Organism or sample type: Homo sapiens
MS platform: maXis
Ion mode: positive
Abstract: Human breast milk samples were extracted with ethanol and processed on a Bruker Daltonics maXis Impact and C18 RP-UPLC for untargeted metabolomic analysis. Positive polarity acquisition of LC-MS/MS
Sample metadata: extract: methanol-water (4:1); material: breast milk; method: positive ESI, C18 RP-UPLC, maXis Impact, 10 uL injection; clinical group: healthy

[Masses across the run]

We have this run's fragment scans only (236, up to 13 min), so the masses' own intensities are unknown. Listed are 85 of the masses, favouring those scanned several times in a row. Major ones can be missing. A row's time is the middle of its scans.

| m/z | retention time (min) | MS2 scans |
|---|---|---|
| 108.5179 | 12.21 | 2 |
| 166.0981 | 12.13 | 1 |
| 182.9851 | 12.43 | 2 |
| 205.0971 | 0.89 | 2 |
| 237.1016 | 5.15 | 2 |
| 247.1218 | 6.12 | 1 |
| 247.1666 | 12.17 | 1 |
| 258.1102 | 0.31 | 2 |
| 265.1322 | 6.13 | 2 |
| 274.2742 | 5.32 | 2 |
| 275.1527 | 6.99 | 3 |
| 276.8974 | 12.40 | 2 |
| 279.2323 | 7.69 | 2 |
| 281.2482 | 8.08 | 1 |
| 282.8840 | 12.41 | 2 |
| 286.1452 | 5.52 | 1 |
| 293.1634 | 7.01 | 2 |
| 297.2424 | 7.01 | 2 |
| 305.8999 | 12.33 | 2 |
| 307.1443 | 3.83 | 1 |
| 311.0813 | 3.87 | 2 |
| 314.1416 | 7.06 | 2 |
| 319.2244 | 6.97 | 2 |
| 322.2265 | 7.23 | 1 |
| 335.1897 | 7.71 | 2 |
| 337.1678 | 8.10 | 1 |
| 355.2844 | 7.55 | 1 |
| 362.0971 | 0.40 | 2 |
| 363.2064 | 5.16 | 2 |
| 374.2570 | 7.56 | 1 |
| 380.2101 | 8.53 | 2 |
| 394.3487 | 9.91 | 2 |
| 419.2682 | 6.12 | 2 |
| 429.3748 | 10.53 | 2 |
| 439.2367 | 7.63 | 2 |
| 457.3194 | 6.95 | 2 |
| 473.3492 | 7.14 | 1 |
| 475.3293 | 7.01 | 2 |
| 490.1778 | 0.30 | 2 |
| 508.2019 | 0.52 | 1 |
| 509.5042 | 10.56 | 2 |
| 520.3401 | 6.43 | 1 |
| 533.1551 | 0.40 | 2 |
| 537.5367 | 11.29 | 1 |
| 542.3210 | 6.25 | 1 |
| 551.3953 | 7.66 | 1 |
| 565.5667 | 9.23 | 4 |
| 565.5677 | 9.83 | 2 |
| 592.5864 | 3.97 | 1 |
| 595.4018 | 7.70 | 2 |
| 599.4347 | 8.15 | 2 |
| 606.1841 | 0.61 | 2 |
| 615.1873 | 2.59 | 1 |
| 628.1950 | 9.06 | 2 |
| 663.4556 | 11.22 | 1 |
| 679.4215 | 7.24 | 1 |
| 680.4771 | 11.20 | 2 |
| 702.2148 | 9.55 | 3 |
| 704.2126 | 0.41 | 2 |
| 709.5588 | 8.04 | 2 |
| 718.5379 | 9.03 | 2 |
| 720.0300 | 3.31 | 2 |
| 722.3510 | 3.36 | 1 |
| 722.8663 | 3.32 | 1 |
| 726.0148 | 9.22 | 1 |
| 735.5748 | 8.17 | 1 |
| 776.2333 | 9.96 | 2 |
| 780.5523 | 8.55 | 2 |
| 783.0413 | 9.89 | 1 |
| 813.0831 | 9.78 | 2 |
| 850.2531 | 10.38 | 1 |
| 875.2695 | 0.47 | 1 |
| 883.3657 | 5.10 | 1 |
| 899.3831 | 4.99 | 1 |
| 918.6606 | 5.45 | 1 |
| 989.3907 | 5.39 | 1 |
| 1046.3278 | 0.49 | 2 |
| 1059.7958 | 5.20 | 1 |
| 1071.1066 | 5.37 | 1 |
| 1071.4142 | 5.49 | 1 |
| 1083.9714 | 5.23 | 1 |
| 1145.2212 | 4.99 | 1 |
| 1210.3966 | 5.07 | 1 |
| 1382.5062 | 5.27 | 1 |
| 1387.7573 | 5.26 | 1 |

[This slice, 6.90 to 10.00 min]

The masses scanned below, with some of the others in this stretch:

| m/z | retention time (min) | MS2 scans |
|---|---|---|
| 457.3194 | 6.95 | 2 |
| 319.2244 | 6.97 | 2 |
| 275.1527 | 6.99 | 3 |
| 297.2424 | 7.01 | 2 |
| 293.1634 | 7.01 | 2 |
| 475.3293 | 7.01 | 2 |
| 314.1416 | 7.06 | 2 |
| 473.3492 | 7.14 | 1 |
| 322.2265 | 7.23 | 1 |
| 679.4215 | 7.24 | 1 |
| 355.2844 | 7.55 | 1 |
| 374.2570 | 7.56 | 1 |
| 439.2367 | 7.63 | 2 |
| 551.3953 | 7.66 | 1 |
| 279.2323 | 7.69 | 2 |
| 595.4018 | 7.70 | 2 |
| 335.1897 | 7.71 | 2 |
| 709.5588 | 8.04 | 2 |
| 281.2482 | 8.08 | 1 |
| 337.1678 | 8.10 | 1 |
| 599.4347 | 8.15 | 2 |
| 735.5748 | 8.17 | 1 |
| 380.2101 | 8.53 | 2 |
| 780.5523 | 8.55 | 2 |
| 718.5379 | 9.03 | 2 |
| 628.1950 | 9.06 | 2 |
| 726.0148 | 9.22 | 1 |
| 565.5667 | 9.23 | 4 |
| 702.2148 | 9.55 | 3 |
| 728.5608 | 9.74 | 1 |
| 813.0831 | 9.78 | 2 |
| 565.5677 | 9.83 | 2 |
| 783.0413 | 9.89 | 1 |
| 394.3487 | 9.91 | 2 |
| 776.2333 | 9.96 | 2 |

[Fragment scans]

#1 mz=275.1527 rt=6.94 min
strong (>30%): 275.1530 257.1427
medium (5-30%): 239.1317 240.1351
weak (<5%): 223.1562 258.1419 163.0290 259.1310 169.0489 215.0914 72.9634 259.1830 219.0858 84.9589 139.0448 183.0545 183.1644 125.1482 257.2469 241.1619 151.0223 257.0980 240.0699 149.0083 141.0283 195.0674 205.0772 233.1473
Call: Neutral losses: H2O to 257.1427, 2 H2O to 239.1317. No formula scored well. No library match.

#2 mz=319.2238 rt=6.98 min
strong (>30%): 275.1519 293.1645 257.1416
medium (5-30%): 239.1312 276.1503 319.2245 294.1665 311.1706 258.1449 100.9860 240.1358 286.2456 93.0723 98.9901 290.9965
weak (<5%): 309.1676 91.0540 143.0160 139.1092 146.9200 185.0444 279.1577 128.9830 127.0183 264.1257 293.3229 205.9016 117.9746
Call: Ion formula C18H32NaO3+; adduct and structure open. This ion alone may not settle the call. Some main peaks are unassigned, so the spectrum may be mixed.

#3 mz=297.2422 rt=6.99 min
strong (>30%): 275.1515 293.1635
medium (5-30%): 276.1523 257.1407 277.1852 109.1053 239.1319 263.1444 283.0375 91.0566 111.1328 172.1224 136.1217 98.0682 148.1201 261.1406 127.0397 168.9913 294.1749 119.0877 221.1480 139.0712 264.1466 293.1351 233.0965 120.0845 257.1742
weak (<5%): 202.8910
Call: Best ion formula, uncertain: C18H33O3+. Some main peaks are unassigned, so the spectrum may be mixed.

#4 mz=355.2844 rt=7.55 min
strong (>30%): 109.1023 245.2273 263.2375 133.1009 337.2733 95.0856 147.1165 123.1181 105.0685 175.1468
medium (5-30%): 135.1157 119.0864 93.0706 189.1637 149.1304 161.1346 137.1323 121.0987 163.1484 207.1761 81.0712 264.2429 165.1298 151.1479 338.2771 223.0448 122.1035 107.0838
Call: Likely formula C21H38O4 ([M+H]+, ion C21H39O4+).
Annotated peaks:
- 93.0706 = C7H9+
- 95.0856 = C7H11+
- 109.1023 = C8H13+
- 119.0864 = C9H11+
- 133.1009 = C10H13+
- 137.1323 = C10H17+
- 147.1165 = C11H15+
- 151.1479 = C11H19+
- 163.1484 = C12H19+
- 189.1637 = C14H21+
- 245.2273 = C18H29+
- 263.2375 = C18H31O+ loss of C3H8O3
- 337.2733 = C21H37O3+ loss of H2O

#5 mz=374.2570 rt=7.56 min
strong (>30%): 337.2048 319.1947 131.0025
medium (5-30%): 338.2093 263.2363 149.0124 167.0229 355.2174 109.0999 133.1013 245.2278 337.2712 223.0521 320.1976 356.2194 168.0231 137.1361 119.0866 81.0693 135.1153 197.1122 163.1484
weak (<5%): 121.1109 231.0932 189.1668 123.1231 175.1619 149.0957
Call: By mass alone: 163.1484 C12H19+, 133.1013 C10H13+, 119.0866 C9H11+, 81.0693 C6H9+. No formula scored well. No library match.

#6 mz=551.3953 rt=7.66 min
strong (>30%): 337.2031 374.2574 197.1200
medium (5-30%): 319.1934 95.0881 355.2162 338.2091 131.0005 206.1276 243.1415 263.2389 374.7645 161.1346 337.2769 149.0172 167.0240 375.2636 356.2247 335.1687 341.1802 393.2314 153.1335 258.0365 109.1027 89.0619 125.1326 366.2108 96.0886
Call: By mass alone: 125.1326 C9H17+. No formula scored well. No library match.

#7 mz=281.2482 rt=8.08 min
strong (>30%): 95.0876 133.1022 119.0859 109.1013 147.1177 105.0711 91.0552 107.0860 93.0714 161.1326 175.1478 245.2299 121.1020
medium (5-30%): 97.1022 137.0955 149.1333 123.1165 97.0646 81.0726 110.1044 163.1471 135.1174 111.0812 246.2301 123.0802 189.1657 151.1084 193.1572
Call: Ion formula C18H33O2+; adduct and structure open.
Annotated peaks:
- 91.0552 = C7H7+
- 97.0646 = C6H9O+
- 97.1022 = C7H13+
- 107.0860 = C8H11+
- 109.1013 = C8H13+
- 111.0812 = C7H11O+
- 119.0859 = C9H11+
- 121.1020 = C9H13+
- 123.0802 = C8H11O+
- 123.1165 = C9H15+
- 133.1022 = C10H13+
- 135.1174 = C10H15+
- 137.0955 = C9H13O+
- 147.1177 = C11H15+
- 149.1333 = C11H17+

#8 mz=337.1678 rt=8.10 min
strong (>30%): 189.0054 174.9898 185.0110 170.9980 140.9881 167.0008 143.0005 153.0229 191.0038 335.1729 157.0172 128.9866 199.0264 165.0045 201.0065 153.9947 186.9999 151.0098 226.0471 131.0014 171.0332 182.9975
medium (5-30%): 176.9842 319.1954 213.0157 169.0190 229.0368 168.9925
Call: Reads as metal adduct ion.

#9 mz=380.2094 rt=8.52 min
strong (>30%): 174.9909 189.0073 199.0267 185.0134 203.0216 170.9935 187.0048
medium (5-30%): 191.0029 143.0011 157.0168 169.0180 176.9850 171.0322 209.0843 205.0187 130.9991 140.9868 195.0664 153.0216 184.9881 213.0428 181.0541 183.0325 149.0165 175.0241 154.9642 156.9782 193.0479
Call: Reads as metal adduct ion.

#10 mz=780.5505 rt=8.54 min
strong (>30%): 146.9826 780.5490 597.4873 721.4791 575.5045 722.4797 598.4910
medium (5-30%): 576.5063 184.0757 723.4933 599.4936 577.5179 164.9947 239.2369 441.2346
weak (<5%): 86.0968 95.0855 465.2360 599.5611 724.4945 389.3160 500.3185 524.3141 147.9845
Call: A weak lead: PC 34:2, C42H80NO8P, [M+Na]+.
Annotated peaks:
- 86.0968 = C5H12N+
- 95.0855 = C7H11+
- 146.9826 = C2H5NaO4P+
- 184.0757 = C12H10NO+
- 239.2369 = C16H31O+
- 721.4791 = C39H71NaO8P+ loss of C3H9N
- 723.4933 = C39H73NaO8P+ loss of C3H7N
- 780.5490 = C42H80NNaO8P+ (precursor)

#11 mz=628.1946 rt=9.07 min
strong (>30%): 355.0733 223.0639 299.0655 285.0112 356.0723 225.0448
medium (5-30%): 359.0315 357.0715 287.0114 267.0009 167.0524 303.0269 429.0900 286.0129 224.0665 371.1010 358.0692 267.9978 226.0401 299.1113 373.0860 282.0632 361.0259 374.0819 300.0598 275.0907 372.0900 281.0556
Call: Reads as siloxane background ion.

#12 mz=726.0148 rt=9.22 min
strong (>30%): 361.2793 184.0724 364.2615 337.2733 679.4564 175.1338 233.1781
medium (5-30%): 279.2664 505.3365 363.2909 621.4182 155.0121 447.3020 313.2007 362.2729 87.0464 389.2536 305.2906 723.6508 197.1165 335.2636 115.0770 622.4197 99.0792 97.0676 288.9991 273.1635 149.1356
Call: No formula scored well. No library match.

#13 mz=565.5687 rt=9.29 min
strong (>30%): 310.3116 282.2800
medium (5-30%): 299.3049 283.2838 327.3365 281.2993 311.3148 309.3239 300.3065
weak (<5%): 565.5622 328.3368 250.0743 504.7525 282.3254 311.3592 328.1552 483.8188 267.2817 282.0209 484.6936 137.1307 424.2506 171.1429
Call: [M+H]+ of C36H72N2O2; probably N-[2-(hexadecanoylamino)ethyl]octadecanamide, CCCCCCCCCCCCCCCCCC(=O)NCCNC(=O)CCCCCCCCCCCCCCC or a near isomer. This scan alone may not settle the call.
Annotated peaks:
- 282.2800 = C18H36NO+
- 299.3049 = C18H39N2O+
- 310.3116 = C20H40NO+
- 327.3365 = C20H43N2O+
- 565.5622 = C36H73N2O2+ (precursor)

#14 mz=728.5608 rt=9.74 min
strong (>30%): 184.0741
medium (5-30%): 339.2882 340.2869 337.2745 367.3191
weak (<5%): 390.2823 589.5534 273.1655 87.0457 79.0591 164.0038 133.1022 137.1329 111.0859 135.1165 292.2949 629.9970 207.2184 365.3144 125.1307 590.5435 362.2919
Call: Best ion formula, uncertain: C41H79NO7P+. This scan alone may not settle the call.
Annotated peaks:
- 184.0741 = C5H15NO4P+
- 273.1655 = C21H21+
- 337.2745 = C21H37O3+
- 340.2869 = C20H38NO3+

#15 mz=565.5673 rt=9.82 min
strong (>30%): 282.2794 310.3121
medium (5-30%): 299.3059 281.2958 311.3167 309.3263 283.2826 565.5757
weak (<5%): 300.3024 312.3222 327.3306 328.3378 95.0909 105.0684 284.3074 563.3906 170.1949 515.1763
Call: [M+H]+ of C36H72N2O2; probably N-[2-(hexadecanoylamino)ethyl]octadecanamide, CCCCCCCCCCCCCCCCCC(=O)NCCNC(=O)CCCCCCCCCCCCCCC or a near isomer.
Annotated peaks:
- 281.2958 = C18H37N2+
- 282.2794 = C18H36NO+
- 299.3059 = C18H39N2O+
- 309.3263 = C20H41N2+
- 310.3121 = C20H40NO+

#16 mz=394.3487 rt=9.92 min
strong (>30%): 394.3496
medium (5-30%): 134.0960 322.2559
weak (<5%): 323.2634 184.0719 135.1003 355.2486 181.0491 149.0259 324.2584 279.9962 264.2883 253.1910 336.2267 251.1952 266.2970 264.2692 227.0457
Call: Best ion formula, uncertain: C28H44N+. This scan alone may not settle the call.

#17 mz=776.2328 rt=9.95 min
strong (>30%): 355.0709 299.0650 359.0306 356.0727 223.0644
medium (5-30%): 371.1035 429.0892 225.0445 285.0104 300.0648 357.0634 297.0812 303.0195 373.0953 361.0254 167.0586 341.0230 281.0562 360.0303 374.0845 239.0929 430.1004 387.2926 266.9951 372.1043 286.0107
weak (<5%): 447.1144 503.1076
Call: Reads as siloxane background ion.

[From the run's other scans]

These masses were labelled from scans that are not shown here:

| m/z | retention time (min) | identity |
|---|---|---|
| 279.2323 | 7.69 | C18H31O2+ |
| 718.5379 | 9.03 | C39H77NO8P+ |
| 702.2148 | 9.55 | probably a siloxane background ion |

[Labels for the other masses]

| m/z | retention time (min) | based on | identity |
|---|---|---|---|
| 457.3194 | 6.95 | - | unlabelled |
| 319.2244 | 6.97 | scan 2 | probably C18H32NaO3+ (the spectrum may be mixed) |
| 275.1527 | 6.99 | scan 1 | unlabelled |
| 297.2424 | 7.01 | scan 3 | tentatively C18H33O3+ (the spectrum may be mixed) |
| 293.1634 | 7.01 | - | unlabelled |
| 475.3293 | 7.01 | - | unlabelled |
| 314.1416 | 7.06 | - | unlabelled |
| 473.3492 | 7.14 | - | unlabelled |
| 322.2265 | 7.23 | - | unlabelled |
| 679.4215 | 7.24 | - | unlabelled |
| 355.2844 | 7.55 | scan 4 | probably C21H38O4 [M+H]+ |
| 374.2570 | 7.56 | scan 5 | unlabelled |
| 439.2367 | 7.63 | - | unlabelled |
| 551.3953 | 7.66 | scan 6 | unlabelled |
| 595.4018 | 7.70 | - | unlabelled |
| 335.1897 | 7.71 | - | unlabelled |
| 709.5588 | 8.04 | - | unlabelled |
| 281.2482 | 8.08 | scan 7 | C18H33O2+ |
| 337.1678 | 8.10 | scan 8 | probably a metal adduct ion |
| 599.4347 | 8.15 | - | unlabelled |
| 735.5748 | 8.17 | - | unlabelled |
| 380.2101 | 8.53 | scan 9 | probably a metal adduct ion |
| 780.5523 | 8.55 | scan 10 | tentatively PC 34:2, C42H80NO8P [M+Na]+ |
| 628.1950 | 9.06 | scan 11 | probably a siloxane background ion |
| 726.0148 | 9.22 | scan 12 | unlabelled |
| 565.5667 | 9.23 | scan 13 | likely N-[2-(hexadecanoylamino)ethyl]octadecanamide or an isomer, C36H72N2O2 [M+H]+, usually a lab contaminant |
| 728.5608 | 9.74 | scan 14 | tentatively C41H79NO7P+ |
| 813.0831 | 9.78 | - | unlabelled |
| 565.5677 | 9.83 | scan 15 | likely N-[2-(hexadecanoylamino)ethyl]octadecanamide or an isomer, C36H72N2O2 [M+H]+, usually a lab contaminant |
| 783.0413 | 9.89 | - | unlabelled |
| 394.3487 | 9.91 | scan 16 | tentatively C28H44N+ |
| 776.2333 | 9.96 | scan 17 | probably a siloxane background ion |